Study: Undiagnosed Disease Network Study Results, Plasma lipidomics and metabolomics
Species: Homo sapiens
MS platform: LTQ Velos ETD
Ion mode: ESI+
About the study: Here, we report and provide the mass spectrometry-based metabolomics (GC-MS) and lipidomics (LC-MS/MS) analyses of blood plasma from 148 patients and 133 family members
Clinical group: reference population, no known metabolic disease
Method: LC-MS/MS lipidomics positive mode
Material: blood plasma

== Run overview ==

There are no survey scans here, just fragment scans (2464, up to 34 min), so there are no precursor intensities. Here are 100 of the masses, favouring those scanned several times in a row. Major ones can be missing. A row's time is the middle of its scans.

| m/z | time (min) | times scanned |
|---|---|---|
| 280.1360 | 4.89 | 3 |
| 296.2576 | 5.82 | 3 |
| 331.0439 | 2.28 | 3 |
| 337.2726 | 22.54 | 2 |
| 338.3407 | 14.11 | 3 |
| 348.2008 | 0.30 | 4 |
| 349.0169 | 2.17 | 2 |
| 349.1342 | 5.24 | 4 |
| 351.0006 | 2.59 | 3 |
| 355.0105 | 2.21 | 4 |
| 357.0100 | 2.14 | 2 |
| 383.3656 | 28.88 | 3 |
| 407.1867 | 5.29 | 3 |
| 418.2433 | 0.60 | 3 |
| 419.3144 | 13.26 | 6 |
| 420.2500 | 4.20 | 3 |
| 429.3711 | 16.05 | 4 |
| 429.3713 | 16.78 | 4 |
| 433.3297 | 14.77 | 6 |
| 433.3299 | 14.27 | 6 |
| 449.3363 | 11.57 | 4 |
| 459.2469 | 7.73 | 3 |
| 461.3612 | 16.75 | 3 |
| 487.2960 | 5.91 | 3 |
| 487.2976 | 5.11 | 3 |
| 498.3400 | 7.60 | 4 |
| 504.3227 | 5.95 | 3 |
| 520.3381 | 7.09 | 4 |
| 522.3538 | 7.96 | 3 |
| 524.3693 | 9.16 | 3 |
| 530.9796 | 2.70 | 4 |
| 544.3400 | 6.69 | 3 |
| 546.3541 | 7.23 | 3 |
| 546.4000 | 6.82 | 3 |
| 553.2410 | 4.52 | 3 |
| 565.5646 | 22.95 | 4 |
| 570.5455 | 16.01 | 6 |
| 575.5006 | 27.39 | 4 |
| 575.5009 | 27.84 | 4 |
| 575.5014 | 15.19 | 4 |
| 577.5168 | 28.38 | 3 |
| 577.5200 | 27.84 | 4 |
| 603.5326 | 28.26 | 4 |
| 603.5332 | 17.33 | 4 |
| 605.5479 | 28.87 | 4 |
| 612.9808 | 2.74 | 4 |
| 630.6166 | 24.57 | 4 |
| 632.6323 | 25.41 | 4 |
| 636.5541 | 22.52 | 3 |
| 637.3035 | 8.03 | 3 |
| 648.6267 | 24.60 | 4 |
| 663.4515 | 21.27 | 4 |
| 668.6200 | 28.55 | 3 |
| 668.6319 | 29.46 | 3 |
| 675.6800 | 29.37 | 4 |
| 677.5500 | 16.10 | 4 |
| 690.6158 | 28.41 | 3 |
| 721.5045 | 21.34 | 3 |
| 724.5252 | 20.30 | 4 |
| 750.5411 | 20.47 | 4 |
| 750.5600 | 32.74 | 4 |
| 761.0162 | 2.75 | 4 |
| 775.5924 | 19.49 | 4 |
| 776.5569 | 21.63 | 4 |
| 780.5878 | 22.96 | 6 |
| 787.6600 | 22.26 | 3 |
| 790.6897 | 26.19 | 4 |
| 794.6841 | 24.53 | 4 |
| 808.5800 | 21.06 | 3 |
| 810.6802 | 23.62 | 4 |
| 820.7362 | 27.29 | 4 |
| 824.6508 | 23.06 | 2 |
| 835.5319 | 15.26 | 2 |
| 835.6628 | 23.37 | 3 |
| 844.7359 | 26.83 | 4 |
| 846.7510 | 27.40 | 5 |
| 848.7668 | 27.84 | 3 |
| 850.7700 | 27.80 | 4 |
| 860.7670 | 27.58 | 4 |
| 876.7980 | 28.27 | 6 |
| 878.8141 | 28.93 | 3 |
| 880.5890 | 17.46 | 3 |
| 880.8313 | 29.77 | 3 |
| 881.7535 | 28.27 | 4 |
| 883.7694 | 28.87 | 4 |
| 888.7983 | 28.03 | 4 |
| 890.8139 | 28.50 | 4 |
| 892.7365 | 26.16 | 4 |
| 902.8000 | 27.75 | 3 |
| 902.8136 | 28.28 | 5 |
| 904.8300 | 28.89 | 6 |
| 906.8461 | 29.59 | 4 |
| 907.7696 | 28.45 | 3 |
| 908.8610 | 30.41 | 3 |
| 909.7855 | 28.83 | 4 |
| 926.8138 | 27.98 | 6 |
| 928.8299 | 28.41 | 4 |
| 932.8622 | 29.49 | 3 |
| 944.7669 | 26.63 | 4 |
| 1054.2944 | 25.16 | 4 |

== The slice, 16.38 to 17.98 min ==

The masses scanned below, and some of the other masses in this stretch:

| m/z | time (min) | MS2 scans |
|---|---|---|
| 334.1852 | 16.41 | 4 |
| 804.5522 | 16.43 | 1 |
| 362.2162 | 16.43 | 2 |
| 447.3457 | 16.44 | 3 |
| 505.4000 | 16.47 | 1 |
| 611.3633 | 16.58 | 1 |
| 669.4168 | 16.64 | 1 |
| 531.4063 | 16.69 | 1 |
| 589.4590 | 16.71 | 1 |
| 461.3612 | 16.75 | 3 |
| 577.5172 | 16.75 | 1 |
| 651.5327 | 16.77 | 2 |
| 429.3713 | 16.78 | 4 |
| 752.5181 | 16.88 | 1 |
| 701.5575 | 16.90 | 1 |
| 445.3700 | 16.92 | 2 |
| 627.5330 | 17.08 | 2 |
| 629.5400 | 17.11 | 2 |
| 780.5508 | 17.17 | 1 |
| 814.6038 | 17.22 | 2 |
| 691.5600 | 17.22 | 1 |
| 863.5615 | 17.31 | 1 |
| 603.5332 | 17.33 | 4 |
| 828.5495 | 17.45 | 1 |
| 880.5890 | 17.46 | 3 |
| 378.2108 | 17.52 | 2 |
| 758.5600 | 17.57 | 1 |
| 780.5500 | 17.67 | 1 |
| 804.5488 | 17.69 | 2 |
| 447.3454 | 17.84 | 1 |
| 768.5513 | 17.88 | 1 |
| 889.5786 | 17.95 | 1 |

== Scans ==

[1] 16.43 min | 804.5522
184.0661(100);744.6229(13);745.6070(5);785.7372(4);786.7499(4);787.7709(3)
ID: Best ion formula, uncertain: C46H79NO8P+. This scan alone may not settle the call.

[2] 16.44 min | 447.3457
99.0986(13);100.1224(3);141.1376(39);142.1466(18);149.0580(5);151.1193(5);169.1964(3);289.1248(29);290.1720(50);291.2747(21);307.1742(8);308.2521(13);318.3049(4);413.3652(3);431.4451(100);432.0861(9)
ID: Best ion formula, uncertain: C28H47O4+. This scan alone may not settle the call. Much of the strong signal is not assigned to this ion.

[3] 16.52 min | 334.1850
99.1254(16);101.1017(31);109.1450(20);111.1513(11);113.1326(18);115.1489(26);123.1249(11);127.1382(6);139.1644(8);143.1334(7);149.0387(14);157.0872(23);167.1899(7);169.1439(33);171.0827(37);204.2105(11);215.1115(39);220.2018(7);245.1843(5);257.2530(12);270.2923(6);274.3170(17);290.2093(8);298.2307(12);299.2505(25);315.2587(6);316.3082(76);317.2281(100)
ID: Low-mass fragments fit 169.1439 C8H17N4+, 113.1326 C8H17+.

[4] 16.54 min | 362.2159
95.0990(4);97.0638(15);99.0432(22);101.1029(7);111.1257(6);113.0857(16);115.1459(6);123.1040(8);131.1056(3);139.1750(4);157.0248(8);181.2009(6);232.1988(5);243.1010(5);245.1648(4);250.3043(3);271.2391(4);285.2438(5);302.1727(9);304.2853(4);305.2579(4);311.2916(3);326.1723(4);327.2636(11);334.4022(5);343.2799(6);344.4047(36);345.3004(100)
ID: Ion formula C17H32NO7+; adduct and structure open. This scan alone may not settle the call.

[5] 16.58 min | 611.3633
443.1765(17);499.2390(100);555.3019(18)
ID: Best ion formula, uncertain: C40H52O3P+. Estimated probability 0.66.
Peak assignments: 443.1765: C28H28O3P+; 499.2390: C32H36O3P+; 555.3019: C36H44O3P+ (loss of C4H8)
Ranked candidates for C40H51O3P [M+H]+: CC(C)(C)c1ccc(OP(Oc2ccc(-c3ccccc3)cc2)Oc2ccc(C(C)(C)C)cc2C(C)(C)C)c(C(C)(C)C)c1 (in silico), p=0.10; none of these, p=0.90

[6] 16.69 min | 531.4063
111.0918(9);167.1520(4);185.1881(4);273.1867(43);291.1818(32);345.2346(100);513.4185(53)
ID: Best ion formula, uncertain: C30H59O5S+. This scan alone may not settle the call. Much of the strong signal is not assigned to this ion.

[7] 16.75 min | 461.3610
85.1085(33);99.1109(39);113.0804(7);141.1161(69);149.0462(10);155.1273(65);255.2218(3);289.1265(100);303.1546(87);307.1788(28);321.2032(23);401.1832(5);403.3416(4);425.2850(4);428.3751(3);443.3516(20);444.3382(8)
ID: Best ion formula, uncertain: C29H49O4+. This scan alone may not settle the call. Much of the strong signal is not assigned to this ion.

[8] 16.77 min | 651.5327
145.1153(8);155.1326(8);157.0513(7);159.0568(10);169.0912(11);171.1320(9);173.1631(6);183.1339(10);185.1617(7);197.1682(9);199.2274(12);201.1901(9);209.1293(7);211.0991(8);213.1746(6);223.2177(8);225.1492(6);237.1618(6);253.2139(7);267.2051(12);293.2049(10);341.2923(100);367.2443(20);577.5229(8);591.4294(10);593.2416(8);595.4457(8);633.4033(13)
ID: Ion formula C43H71O4+; adduct and structure open. This scan alone may not settle the call.

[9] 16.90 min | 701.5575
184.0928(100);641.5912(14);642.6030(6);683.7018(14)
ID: Best ion formula, uncertain: C39H78N2O6P+. This scan alone may not settle the call.

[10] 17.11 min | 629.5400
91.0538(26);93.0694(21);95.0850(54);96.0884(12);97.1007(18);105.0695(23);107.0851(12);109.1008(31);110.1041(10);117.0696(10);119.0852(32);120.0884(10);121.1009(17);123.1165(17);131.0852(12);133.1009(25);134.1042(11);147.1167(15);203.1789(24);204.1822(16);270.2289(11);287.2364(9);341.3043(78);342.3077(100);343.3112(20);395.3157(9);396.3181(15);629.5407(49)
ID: Best ion formula, uncertain: C41H71O4+. What was isolated is the M+2 isotope of that ion. Estimated probability 0.72.

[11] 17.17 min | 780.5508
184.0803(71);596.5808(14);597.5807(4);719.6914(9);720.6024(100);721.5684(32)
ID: Best ion formula, uncertain: C44H79NO8P+.

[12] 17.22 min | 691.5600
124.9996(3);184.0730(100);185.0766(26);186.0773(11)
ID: Likely inorganic or metal-containing ion. This scan alone may not settle the call. Estimated probability 0.60.

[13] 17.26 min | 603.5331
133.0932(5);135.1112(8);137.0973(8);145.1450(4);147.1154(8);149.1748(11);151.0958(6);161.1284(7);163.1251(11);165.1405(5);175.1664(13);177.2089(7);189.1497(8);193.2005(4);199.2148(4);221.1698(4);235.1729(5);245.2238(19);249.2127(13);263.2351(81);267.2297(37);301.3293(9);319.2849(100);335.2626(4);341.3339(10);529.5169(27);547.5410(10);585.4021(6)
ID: Ion formula C39H71O4+; adduct and structure open.

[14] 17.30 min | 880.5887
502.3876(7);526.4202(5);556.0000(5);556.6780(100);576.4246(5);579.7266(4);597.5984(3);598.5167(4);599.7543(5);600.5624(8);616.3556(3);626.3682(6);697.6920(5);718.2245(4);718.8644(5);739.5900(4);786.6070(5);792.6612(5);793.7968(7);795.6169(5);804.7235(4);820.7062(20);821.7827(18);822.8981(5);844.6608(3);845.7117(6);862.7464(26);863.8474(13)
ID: Best ion formula, uncertain: C45H87NO13P+. Much of the strong signal is not assigned to this ion.

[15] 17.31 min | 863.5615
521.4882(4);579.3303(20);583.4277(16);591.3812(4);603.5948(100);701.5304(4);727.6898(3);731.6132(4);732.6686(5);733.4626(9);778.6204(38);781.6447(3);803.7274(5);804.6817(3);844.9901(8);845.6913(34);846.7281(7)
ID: Best ion formula, uncertain: C45H84O13P+. This scan alone may not settle the call.

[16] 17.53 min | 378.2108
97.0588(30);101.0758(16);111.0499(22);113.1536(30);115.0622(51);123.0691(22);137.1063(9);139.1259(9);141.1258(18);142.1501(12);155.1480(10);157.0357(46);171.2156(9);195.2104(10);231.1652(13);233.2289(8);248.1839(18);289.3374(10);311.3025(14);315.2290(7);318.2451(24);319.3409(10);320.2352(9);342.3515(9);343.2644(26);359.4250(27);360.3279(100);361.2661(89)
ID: Best ion formula, uncertain: C17H32NO8+. This scan alone may not settle the call.

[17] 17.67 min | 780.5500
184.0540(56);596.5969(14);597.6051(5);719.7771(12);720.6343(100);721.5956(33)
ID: Best ion formula, uncertain: C44H79NO8P+. Much of the strong signal is not assigned to this ion.

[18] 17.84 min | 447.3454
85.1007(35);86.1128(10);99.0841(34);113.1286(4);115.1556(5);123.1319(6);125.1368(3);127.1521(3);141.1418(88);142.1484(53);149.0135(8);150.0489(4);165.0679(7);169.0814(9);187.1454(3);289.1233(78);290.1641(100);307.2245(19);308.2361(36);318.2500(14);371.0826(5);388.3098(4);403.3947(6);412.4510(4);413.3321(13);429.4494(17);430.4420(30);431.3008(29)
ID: Best ion formula, uncertain: C28H47O4+. Much of the strong signal is not assigned to this ion.

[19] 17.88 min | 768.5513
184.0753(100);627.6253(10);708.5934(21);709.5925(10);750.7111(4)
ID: C43H79NO8P+; most likely C43H78NO8P as [M+H]+. No structure assigned. Estimated probability 1.00.
Peak assignments: 184.0753: C12H10NO+

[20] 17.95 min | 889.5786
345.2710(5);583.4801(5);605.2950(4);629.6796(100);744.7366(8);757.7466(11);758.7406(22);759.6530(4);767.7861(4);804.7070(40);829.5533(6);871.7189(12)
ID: Best ion formula, uncertain: C47H86O13P+. This scan alone may not settle the call. Much of the strong signal is not assigned to this ion.

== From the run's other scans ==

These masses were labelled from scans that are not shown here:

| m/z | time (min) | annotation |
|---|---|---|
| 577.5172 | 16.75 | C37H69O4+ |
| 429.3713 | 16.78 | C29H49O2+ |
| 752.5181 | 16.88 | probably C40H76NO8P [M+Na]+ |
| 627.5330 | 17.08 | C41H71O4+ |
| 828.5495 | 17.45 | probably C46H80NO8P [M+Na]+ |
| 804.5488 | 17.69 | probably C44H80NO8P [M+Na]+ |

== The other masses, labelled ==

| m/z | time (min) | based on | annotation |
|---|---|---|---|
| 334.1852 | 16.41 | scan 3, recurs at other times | unlabelled (perhaps background, or a peak's tail) |
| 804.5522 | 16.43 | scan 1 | tentatively C46H79NO8P+ |
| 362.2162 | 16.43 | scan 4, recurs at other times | probably C17H32NO7+ (perhaps background, or a peak's tail) |
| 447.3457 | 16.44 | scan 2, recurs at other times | tentatively C28H47O4+ (the spectrum may be mixed) (perhaps background, or a peak's tail) |
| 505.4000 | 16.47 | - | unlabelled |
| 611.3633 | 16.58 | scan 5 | tentatively C40H52O3P+ |
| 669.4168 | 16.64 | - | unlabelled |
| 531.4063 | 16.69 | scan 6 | tentatively C30H59O5S+ (the spectrum may be mixed) |
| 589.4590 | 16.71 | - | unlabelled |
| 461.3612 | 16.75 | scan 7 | tentatively C29H49O4+ (the spectrum may be mixed) |
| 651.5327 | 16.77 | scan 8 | probably C43H71O4+ |
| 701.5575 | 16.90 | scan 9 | tentatively C39H78N2O6P+ |
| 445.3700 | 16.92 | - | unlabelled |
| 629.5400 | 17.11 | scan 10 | perhaps an isotope peak of C41H71O4+ |
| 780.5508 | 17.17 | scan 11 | tentatively C44H79NO8P+ |
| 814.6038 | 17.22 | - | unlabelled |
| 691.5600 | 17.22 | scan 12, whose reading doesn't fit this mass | unlabelled |
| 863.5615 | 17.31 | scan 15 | tentatively C45H84O13P+ |
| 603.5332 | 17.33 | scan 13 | probably C39H71O4+ |
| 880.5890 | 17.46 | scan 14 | tentatively C45H87NO13P+ (the spectrum may be mixed) |
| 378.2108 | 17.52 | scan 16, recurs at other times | tentatively C17H32NO8+ (perhaps background, or a peak's tail) |
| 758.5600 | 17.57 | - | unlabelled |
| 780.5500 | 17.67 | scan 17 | tentatively C44H79NO8P+ (the spectrum may be mixed) |
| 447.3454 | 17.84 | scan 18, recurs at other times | tentatively C28H47O4+ (the spectrum may be mixed) (perhaps background, or a peak's tail) |
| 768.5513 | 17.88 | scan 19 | probably C43H78NO8P [M+H]+ |
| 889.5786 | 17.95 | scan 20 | tentatively C47H86O13P+ (the spectrum may be mixed) |